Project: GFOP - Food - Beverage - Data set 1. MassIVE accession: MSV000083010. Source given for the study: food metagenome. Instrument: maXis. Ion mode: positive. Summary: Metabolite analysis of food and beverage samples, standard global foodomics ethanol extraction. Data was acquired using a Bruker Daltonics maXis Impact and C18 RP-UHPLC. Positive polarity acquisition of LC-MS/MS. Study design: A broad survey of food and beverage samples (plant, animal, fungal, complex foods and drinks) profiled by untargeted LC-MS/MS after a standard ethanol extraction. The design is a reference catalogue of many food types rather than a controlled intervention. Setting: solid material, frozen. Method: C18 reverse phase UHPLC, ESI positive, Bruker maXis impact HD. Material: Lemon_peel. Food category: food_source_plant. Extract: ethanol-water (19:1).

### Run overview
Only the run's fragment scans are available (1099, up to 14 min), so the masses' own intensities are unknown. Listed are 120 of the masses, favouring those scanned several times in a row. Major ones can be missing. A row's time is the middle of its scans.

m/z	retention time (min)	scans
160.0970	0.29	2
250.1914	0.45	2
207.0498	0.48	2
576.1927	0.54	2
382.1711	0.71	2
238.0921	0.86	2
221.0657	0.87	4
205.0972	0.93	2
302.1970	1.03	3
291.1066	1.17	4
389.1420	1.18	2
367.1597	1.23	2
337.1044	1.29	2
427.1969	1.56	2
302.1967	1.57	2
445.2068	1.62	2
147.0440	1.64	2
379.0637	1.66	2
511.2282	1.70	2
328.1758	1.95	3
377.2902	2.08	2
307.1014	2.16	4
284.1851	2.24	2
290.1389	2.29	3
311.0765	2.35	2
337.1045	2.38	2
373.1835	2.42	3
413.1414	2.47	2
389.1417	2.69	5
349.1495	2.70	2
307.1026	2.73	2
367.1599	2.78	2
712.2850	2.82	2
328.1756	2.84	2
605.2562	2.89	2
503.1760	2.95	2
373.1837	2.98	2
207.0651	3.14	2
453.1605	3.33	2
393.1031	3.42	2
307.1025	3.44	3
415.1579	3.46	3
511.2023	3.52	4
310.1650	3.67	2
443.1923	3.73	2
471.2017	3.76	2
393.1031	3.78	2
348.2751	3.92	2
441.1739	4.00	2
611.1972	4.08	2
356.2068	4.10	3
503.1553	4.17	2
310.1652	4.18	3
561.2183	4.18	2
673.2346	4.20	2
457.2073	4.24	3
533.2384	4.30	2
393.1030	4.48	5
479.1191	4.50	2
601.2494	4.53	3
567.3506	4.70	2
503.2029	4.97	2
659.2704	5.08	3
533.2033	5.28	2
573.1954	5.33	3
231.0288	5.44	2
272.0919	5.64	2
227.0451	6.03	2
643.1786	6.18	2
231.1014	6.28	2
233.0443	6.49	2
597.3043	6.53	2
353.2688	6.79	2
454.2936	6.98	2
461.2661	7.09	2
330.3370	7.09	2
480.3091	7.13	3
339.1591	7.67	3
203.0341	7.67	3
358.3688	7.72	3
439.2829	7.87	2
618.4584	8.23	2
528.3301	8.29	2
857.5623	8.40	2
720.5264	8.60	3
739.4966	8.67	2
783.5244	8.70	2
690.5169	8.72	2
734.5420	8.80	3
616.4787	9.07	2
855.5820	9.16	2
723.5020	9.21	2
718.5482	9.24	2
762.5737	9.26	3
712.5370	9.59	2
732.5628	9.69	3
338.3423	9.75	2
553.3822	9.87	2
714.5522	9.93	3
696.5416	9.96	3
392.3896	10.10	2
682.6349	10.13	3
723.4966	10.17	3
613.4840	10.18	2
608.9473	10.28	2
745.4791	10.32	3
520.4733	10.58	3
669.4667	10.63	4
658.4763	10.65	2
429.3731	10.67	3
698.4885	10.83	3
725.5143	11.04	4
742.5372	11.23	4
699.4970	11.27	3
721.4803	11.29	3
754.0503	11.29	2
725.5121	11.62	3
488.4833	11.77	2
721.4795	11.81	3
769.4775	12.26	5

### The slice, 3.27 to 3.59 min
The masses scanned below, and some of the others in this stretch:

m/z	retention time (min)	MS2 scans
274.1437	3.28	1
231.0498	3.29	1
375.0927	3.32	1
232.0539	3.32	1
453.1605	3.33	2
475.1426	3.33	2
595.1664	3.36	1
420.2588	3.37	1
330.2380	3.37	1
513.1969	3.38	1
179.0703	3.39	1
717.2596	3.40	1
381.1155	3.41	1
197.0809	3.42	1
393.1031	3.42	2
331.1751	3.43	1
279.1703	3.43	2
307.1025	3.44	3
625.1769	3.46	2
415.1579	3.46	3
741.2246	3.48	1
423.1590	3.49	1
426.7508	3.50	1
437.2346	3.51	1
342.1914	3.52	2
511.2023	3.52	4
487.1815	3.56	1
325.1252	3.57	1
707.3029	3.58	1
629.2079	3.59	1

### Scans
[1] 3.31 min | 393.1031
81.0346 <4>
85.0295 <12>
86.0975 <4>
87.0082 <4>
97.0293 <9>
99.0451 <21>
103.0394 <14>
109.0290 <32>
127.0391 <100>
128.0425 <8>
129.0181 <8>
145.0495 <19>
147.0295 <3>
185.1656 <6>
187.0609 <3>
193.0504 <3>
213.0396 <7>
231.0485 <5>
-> Composition C15H21O12+; not identified further. Confidence 0.98.
Fragment ions:
85.0295 = C4H5O2+
87.0082 = C3H3O3+
97.0293 = C5H5O2+
99.0451 = C5H7O2+
103.0394 = C4H7O3+
109.0290 = C6H5O2+
127.0391 = C6H7O3+
129.0181 = C5H5O4+
145.0495 = C6H9O4+
213.0396 = C9H9O6+ loss of C6H12O6

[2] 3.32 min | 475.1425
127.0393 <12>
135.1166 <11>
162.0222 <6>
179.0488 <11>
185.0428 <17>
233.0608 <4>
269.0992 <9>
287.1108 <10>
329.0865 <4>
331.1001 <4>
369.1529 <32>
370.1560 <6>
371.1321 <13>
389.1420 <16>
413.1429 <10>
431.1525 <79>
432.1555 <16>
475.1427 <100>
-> C18H28NaO13+; most likely C18H28O13 as [M+Na]+. No structure assigned. Confidence 0.96.
Fragment ions:
127.0393 = C6H7O3+
135.1166 = C10H15+
179.0488 = C13H7O+
185.0428 = C6H10NaO5+
233.0608 = C16H9O2+
269.0992 = C11H18NaO6+
287.1108 = C11H20NaO7+ loss of C7H8O6
329.0865 = C14H17O9+
331.1001 = C12H20NaO9+ loss of C6H8O4
369.1529 = C16H26NaO8+ loss of C2H2O5
371.1321 = C15H24NaO9+ loss of C3H4O4
389.1420 = C15H26NaO10+ loss of C3H2O3
413.1429 = C17H26NaO10+ loss of CH2O3
431.1525 = C17H28NaO11+ loss of CO2
475.1427 = C18H28NaO13+ (precursor)

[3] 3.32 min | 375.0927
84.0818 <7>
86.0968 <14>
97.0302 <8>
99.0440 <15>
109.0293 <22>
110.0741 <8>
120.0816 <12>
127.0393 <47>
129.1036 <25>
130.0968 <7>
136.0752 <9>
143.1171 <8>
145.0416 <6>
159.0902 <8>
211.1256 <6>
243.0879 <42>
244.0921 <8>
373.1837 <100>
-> Low-mass fragments fit 127.0393 C6H7O3+, 99.0440 C5H7O2+, 86.0968 C5H12N+.

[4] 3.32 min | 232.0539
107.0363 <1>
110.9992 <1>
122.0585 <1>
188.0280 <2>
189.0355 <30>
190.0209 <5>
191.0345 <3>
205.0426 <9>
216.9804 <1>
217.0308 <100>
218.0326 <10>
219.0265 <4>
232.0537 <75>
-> C11H10N3OS+; most likely C11H9N3OS as [M+H]+. No structure assigned. Confidence 0.97.
Fragment ions:
189.0355 = C9H7N3S+•
205.0426 = C10H9N2OS+ loss of HCN
217.0308 = C10H7N3OS+•
232.0537 = C11H10N3OS+ (precursor)
Structure candidates for C11H9N3OS [M+H]+, most likely first:
COc1cccc2nc(-c3cscn3)[nH]c12 (in silico) (12%)
other (88%)

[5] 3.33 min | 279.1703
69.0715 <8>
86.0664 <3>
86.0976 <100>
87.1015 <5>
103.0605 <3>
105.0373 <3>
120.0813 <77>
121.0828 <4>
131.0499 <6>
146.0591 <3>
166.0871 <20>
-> Best ion formula, uncertain: C15H23N2O3+. A better scan would help confirm this.

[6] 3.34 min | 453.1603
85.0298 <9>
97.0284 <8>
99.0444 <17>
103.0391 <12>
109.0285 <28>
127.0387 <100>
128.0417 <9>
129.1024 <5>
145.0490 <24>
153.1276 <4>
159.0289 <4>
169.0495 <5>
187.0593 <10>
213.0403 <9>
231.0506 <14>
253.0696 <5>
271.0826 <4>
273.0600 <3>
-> Comes out with scan 2, and together they fit one molecule, C18H28O13, as [M+Na]+ there and [M+H]+ here. The ion is then C18H29O13+.
Fragment ions:
97.0284 = C5H5O2+
99.0444 = C5H7O2+
103.0391 = C4H7O3+
109.0285 = C6H5O2+
127.0387 = C6H7O3+
145.0490 = C6H9O4+
169.0495 = C8H9O4+
187.0593 = C8H11O5+
213.0403 = C9H9O6+
231.0506 = C9H11O7+
271.0826 = C12H15O7+ loss of C6H14O6

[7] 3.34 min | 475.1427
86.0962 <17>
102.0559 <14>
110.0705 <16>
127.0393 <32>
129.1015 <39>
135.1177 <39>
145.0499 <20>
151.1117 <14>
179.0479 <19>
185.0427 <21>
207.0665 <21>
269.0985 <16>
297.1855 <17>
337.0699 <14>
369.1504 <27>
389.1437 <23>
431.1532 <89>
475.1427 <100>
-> Mass differences fit CO2 to 431.1532. Low-mass fragments fit 151.1117 C10H15O+, 145.0499 C6H9O4+, 127.0393 C6H7O3+, 86.0962 C5H12N+.

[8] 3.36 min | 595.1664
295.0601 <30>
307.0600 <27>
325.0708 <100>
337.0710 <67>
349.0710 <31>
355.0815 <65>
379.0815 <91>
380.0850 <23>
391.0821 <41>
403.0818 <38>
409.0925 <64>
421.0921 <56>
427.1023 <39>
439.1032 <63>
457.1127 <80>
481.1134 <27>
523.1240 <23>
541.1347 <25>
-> [M+H]+ of Vicenin 2 (C27H30O15); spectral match. O=c1cc(-c2ccc(O)cc2)oc2c(C3OC(CO)C(O)C(O)C3O)c(O)c(C3OC(CO)C(O)C(O)C3O)c(O)c12 Alternative with the same formula: 5,7-dihydroxy-3-(4-hydroxyphenyl)-6,8-bis[3,4,5-trihydroxy-6-(hydroxymethyl)oxan-2-yl]chromen-4-one (O=c1c(-c2ccc(O)cc2)coc2c(C3OC(CO)C(O)C(O)C3O)c(O)c(C3OC(CO)C(O)C(O)C3O)c(O)c12).
Fragment ions:
295.0601 = C17H11O5+
307.0600 = C18H11O5+
325.0708 = C18H13O6+
337.0710 = C19H13O6+
355.0815 = C19H15O7+
427.1023 = C22H19O9+ loss of C5H12O6
457.1127 = C23H21O10+ loss of C4H10O5
481.1134 = C25H21O10+
523.1240 = C27H23O11+
541.1347 = C27H25O12+ loss of 3 H2O

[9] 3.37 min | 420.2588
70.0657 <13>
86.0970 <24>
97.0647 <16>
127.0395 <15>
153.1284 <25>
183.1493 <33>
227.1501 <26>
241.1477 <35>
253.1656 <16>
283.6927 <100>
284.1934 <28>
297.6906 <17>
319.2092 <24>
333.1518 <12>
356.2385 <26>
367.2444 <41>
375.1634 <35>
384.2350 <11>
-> Low-mass fragments fit 127.0395 C6H7O3+, 97.0647 C6H9O+, 86.0970 C5H12N+, 70.0657 C4H8N+.

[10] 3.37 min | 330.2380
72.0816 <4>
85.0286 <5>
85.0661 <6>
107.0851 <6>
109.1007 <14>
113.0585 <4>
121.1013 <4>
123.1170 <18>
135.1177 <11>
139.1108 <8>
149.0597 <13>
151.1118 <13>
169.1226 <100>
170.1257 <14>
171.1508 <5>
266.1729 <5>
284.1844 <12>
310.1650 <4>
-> C16H32N3O4+; most likely C16H31N3O4 as [M+H]+. No structure assigned. A better scan would help confirm this. Confidence 0.74.
Fragment ions:
72.0816 = C4H10N+
85.0286 = C4H5O2+
107.0851 = C8H11+
109.1007 = C8H13+
121.1013 = C9H13+
123.1170 = C9H15+
135.1177 = C10H15+ loss of C6H17N3O4
149.0597 = C9H9O2+
151.1118 = C10H15O+ loss of C6H17N3O3
169.1226 = C10H17O2+ loss of C6H15N3O2
Structure candidates for C16H31N3O4 [M+H]+, most likely first:
Val-Val-Ile, CCC(C)C(NC(=O)C(NC(=O)C(N)C(C)C)C(C)C)C(=O)O (21%)
Val-Val-Leu, CC(C)CC(NC(=O)C(NC(=O)C(N)C(C)C)C(C)C)C(=O)O (7%)
other (72%)

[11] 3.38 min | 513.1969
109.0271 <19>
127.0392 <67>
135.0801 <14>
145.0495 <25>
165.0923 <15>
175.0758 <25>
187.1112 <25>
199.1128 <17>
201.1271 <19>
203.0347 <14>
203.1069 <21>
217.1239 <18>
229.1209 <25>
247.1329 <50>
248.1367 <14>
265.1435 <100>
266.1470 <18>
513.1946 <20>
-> C24H33O12+; most likely C24H32O12 as [M+H]+. No structure assigned. Confidence 0.83.
Fragment ions:
127.0392 = C6H7O3+
135.0801 = C9H11O+
145.0495 = C6H9O4+
175.0758 = C11H11O2+
187.1112 = C13H15O+
199.1128 = C14H15O+
201.1271 = C14H17O+
203.0347 = C11H7O4+
203.1069 = C13H15O2+
247.1329 = C15H19O3+
265.1435 = C15H21O4+
513.1946 = C24H33O12+ (precursor)

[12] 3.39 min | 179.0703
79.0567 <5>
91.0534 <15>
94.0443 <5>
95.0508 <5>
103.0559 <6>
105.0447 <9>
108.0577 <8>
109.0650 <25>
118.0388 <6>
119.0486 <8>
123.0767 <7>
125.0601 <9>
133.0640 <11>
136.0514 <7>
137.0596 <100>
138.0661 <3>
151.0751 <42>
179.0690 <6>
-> Composition C10H11O3+; not identified further. Confidence 1.00.
Fragment ions:
91.0534 = C7H7+ loss of C3H4O3
109.0650 = C7H9O+ loss of C3H2O2
119.0486 = C8H7O+ loss of C2H4O2
125.0601 = C7H9O2+ loss of C3H2O
133.0640 = C9H9O+ loss of CH2O2
137.0596 = C8H9O2+ loss of C2H2O
151.0751 = C9H11O2+ loss of CO
179.0690 = C10H11O3+ (precursor)

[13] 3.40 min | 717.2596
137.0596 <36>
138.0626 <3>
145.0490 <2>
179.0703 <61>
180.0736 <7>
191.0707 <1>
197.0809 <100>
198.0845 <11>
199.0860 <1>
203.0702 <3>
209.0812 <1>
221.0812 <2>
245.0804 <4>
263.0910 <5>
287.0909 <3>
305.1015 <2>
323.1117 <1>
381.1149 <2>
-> Composition C32H45O18+; not identified further. Confidence 0.99.
Fragment ions:
137.0596 = C8H9O2+
179.0703 = C10H11O3+
197.0809 = C10H13O4+
245.0804 = C14H13O4+
263.0910 = C14H15O5+

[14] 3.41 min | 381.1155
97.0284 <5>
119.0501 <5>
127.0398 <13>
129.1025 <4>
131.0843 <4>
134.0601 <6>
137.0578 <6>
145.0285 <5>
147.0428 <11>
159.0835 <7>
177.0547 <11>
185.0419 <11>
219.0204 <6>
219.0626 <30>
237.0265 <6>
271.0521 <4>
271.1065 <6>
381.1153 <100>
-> Mass differences fit C6H10O5 to 219.0626. Low-mass fragments fit 129.1025 C6H13N2O+, 97.0284 C5H5O2+.

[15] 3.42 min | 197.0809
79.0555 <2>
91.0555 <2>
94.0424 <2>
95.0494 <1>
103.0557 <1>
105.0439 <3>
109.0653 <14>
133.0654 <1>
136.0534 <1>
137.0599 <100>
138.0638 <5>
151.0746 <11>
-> C10H13O4+; most likely C10H12O4 as [M+H]+. No structure assigned. Confidence 0.89.
Fragment ions:
109.0653 = C7H9O+ loss of C3H4O3
137.0599 = C8H9O2+ loss of C2H4O2
151.0746 = C9H11O2+ loss of CH2O2

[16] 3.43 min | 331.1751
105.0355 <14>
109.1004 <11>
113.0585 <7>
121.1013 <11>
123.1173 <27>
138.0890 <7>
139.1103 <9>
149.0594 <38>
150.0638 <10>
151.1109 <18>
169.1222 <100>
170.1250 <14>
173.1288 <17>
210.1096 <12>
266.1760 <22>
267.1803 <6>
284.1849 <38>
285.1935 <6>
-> C16H27O7+; most likely C16H26O7 as [M+H]+. No structure assigned. Confidence 0.70.
Fragment ions:
109.1004 = C8H13+
121.1013 = C9H13+
123.1173 = C9H15+
149.0594 = C9H9O2+
151.1109 = C10H15O+ loss of C6H12O6
169.1222 = C10H17O2+ loss of C6H10O5
Structure candidates for C16H26O7 [M+H]+, most likely first:
Schizonepetoside A, CC(=COC1OC(CO)C(O)C(O)C1O)C1CCC(C)CC1=O (14%)
6-Hydroxyfenchone glucoside, CC1(C)C(=O)C2(C)CC1CC2OC1OC(CO)C(O)C(O)C1O (9%)
10-Hydroxyfenchone glucoside, CC1(C)C(=O)C2(COC3OC(CO)C(O)C(O)C3O)CCC1C2 (8%)
6-Hydroxy-2-bornanone glucoside, CC1(C)C2CC(=O)C1(C)C(OC1OC(CO)C(O)C(O)C1O)C2 (5%)
other (64%)

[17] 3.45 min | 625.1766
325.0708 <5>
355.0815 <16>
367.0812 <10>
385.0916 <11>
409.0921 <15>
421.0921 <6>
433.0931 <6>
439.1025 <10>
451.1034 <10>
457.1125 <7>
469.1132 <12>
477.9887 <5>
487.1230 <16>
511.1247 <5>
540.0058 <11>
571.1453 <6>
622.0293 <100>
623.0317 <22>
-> Composition C28H33O16+; not identified further. Much of the strong signal is not assigned to this ion.

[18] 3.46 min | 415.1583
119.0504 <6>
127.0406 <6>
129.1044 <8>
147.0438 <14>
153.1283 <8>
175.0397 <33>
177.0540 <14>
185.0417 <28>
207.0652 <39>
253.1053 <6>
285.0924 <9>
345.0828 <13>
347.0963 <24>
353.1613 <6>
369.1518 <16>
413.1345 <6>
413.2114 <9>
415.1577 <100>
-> Mass differences fit CH2O2 to 369.1518, C5H8 to 347.0963, C6H10O5 to 253.1053.

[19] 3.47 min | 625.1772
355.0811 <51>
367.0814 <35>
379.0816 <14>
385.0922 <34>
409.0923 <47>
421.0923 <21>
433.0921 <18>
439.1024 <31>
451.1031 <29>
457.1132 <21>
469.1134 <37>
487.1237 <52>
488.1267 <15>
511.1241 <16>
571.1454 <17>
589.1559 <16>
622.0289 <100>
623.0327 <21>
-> Composition C28H33O16+; not identified further. Much of the strong signal is not assigned to this ion.

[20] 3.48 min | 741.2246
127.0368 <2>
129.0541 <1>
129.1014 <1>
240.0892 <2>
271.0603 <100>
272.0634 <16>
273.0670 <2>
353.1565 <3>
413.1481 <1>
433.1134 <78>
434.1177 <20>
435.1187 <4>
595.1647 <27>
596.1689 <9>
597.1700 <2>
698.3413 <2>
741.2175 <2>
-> Composition C33H41O19+; not identified further. Confidence 1.00.
Fragment ions:
271.0603 = C15H11O5+
433.1134 = C21H21O10+
595.1647 = C27H31O15+ loss of C6H10O4
741.2175 = C33H41O19+ (precursor)
Structure candidates, most likely first:
Pelargonidin 3-robinobioside-5-glucoside, CC1OC(OCC2OC(Oc3cc4c(OC5OC(CO)C(O)C(O)C5O)cc(O)cc4[o+]c3-c3ccc(O)cc3)C(O)C(O)C2O)C(O)C(O)C1O as [M]+ (15%)
CC1OC(OC2C(Oc3cc(O)c4c(=O)cc(-c5ccc(OC6OC(CO)C(O)C(O)C6O)cc5)oc4c3)OC(CO)C(O)C2O)C(O)C(O)C1O as [M+H]+ (6%)
CC1OC(OCC2OC(Oc3cc4c(O)cc(OC5OC(CO)C(O)C(O)C5O)cc4[o+]c3-c3ccc(O)cc3)C(O)C(O)C2O)C(O)C(O)C1O as [M]+ (3%)
other (76%)

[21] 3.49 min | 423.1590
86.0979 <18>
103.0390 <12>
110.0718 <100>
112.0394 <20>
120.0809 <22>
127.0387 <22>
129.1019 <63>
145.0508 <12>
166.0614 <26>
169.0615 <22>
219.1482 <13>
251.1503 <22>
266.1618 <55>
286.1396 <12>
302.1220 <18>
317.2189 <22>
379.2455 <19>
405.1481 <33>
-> Mass differences fit H2O to 405.1481. Low-mass fragments fit 169.0615 C7H9N2O3+, 145.0508 C7H5N4+, 120.0809 C8H10N+, 112.0394 C5H6NO2+, 103.0390 C4H7O3+.

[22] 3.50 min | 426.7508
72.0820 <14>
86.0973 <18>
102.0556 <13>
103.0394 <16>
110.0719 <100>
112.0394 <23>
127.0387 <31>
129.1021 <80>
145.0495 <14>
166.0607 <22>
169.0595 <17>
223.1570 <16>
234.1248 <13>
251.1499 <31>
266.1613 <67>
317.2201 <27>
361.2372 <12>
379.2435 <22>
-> Low-mass fragments fit 166.0607 C7H8N3O2+, 129.1021 C6H13N2O+, 127.0387 C6H7O3+, 112.0394 C5H6NO2+, 103.0394 C4H7O3+, 102.0556 C4H8NO2+.

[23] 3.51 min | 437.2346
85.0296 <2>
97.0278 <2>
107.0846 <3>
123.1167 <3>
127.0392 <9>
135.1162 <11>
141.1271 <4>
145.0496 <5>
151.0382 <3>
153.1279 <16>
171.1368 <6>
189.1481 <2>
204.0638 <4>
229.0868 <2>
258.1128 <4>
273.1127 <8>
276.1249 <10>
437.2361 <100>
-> Low-mass fragments fit 153.1279 C10H17O+, 127.0392 C6H7O3+, 123.1167 C9H15+.

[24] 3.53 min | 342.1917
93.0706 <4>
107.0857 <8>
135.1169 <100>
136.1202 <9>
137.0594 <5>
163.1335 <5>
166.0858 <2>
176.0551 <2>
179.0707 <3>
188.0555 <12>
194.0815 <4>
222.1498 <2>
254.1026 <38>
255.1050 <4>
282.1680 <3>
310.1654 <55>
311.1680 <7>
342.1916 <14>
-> Best ion formula, uncertain: C17H28NO6+. Confidence 0.78.
Fragment ions:
93.0706 = C7H9+
107.0857 = C8H11+
135.1169 = C10H15+
137.0594 = C8H9O2+
163.1335 = C8H19O3+ loss of C9H9NO3
188.0555 = C7H10NO5+ loss of C10H18O
254.1026 = C12H16NO5+ loss of C5H12O
310.1654 = C16H24NO5+ loss of CH4O
342.1916 = C17H28NO6+ (precursor)

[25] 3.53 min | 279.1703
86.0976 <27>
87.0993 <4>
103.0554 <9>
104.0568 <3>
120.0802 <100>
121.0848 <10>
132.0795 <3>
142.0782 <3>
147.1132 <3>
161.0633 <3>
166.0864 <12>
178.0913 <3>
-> [M+H]+ of C15H22N2O3; a weak lead is 2-[[(2S)-2-amino-3-phenylpropanoyl]amino]hexanoic acid, CCCCC(NC(=O)C(N)Cc1ccccc1)C(=O)O or something close to it. A better scan would help confirm this. Confidence 0.52.
Fragment ions:
120.0802 = C8H10N+ loss of C7H13NO3
166.0864 = C9H12NO2+ loss of C6H11NO

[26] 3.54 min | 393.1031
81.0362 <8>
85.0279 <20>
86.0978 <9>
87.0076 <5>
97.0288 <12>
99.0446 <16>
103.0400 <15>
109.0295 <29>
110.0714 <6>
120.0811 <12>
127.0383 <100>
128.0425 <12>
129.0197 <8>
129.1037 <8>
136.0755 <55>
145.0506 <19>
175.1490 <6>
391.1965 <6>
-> Low-mass fragments fit 136.0755 C8H10NO+, 120.0811 C8H10N+, 110.0714 C5H8N3+, 99.0446 C5H7O2+, 97.0288 C5H5O2+, 87.0076 C3H3O3+, 85.0279 C4H5O2+.

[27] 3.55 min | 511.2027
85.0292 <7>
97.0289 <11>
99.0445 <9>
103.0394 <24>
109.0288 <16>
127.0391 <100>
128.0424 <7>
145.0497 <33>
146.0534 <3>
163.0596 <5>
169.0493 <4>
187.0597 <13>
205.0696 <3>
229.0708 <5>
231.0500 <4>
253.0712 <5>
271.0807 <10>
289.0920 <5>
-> Composition C21H35O14+; not identified further. Confidence 0.97.
Fragment ions:
85.0292 = C4H5O2+
97.0289 = C5H5O2+
99.0445 = C5H7O2+
103.0394 = C4H7O3+
109.0288 = C6H5O2+
127.0391 = C6H7O3+
145.0497 = C6H9O4+
163.0596 = C6H11O5+
187.0597 = C8H11O5+
229.0708 = C10H13O6+
231.0500 = C9H11O7+
253.0712 = C12H13O6+
271.0807 = C12H15O7+
289.0920 = C12H17O8+

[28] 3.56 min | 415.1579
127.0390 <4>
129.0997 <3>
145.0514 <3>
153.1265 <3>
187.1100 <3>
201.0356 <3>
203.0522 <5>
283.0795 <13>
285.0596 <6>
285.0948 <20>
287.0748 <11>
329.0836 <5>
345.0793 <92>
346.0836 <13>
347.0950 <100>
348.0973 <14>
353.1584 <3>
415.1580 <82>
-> C17H28NaO10+; most likely C17H28O10 as [M+Na]+. No structure assigned. Confidence 0.96.
Fragment ions:
127.0390 = C6H7O3+
203.0522 = C6H12NaO6+
283.0795 = C11H16NaO7+ loss of C6H12O3
285.0948 = C11H18NaO7+ loss of C6H10O3
287.0748 = C10H16NaO8+ loss of C7H12O2
329.0836 = C12H18NaO9+ loss of C5H10O
345.0793 = C12H18NaO10+ loss of C5H10
347.0950 = C12H20NaO10+ loss of C5H8
415.1580 = C17H28NaO10+ (precursor)
Structure candidates for C17H28O10 [M+Na]+, most likely first:
C=CC(C)(C)OC1OC(COC(=O)CC(C)(O)CC(=O)O)C(O)C(O)C1O (in silico) (14%)
CC(C)=CCOC1OC(COC(=O)CC(C)(O)CC(=O)O)C(O)C(O)C1O (in silico) (4%)
other (82%)

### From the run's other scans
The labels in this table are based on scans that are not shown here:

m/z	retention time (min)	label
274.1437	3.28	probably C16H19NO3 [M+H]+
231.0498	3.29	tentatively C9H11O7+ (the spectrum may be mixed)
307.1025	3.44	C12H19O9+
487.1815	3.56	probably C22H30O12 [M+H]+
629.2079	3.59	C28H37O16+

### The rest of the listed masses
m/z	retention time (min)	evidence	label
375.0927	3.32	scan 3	unlabelled
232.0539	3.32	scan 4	probably C11H9N3OS [M+H]+
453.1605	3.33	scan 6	probably C18H28O13 [M+H]+
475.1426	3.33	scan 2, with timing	probably [M+Na]+ of the molecule that gives 453.1605 (C18H28O13)
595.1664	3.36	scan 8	putatively Vicenin 2 or an isomer, C27H30O15 [M+H]+
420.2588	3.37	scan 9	unlabelled
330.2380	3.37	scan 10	probably C16H31N3O4 [M+H]+
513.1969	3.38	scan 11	probably C24H32O12 [M+H]+
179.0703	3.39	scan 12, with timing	probably [M+H-H2O]+ of the molecule that gives 197.0809 (C10H12O4)
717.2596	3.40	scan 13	C32H45O18+
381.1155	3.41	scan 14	unlabelled
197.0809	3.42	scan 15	probably C10H12O4 [M+H]+
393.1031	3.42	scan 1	C15H21O12+
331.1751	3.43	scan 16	probably C16H26O7 [M+H]+
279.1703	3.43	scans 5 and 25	tentatively 2-[[(2S)-2-amino-3-phenylpropanoyl]amino]hexanoic acid or an isomer, C15H22N2O3 [M+H]+
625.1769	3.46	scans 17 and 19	probably C28H33O16+ (the spectrum may be mixed)
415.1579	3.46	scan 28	probably C17H28O10 [M+Na]+
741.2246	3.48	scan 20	C33H41O19+
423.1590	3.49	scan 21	unlabelled
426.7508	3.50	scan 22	unlabelled
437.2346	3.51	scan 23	unlabelled
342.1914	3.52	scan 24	tentatively C17H28NO6+
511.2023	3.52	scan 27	C21H35O14+
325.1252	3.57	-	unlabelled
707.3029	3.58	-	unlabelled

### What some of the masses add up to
- At 3.33 min, 2 masses probably come from one molecule, C18H28O13: 453.1605 [M+H]+ and 475.1426 [M+Na]+.
- At 3.42 min, 2 masses probably come from one molecule, C10H12O4: 197.0809 [M+H]+ and 179.0703 [M+H-H2O]+.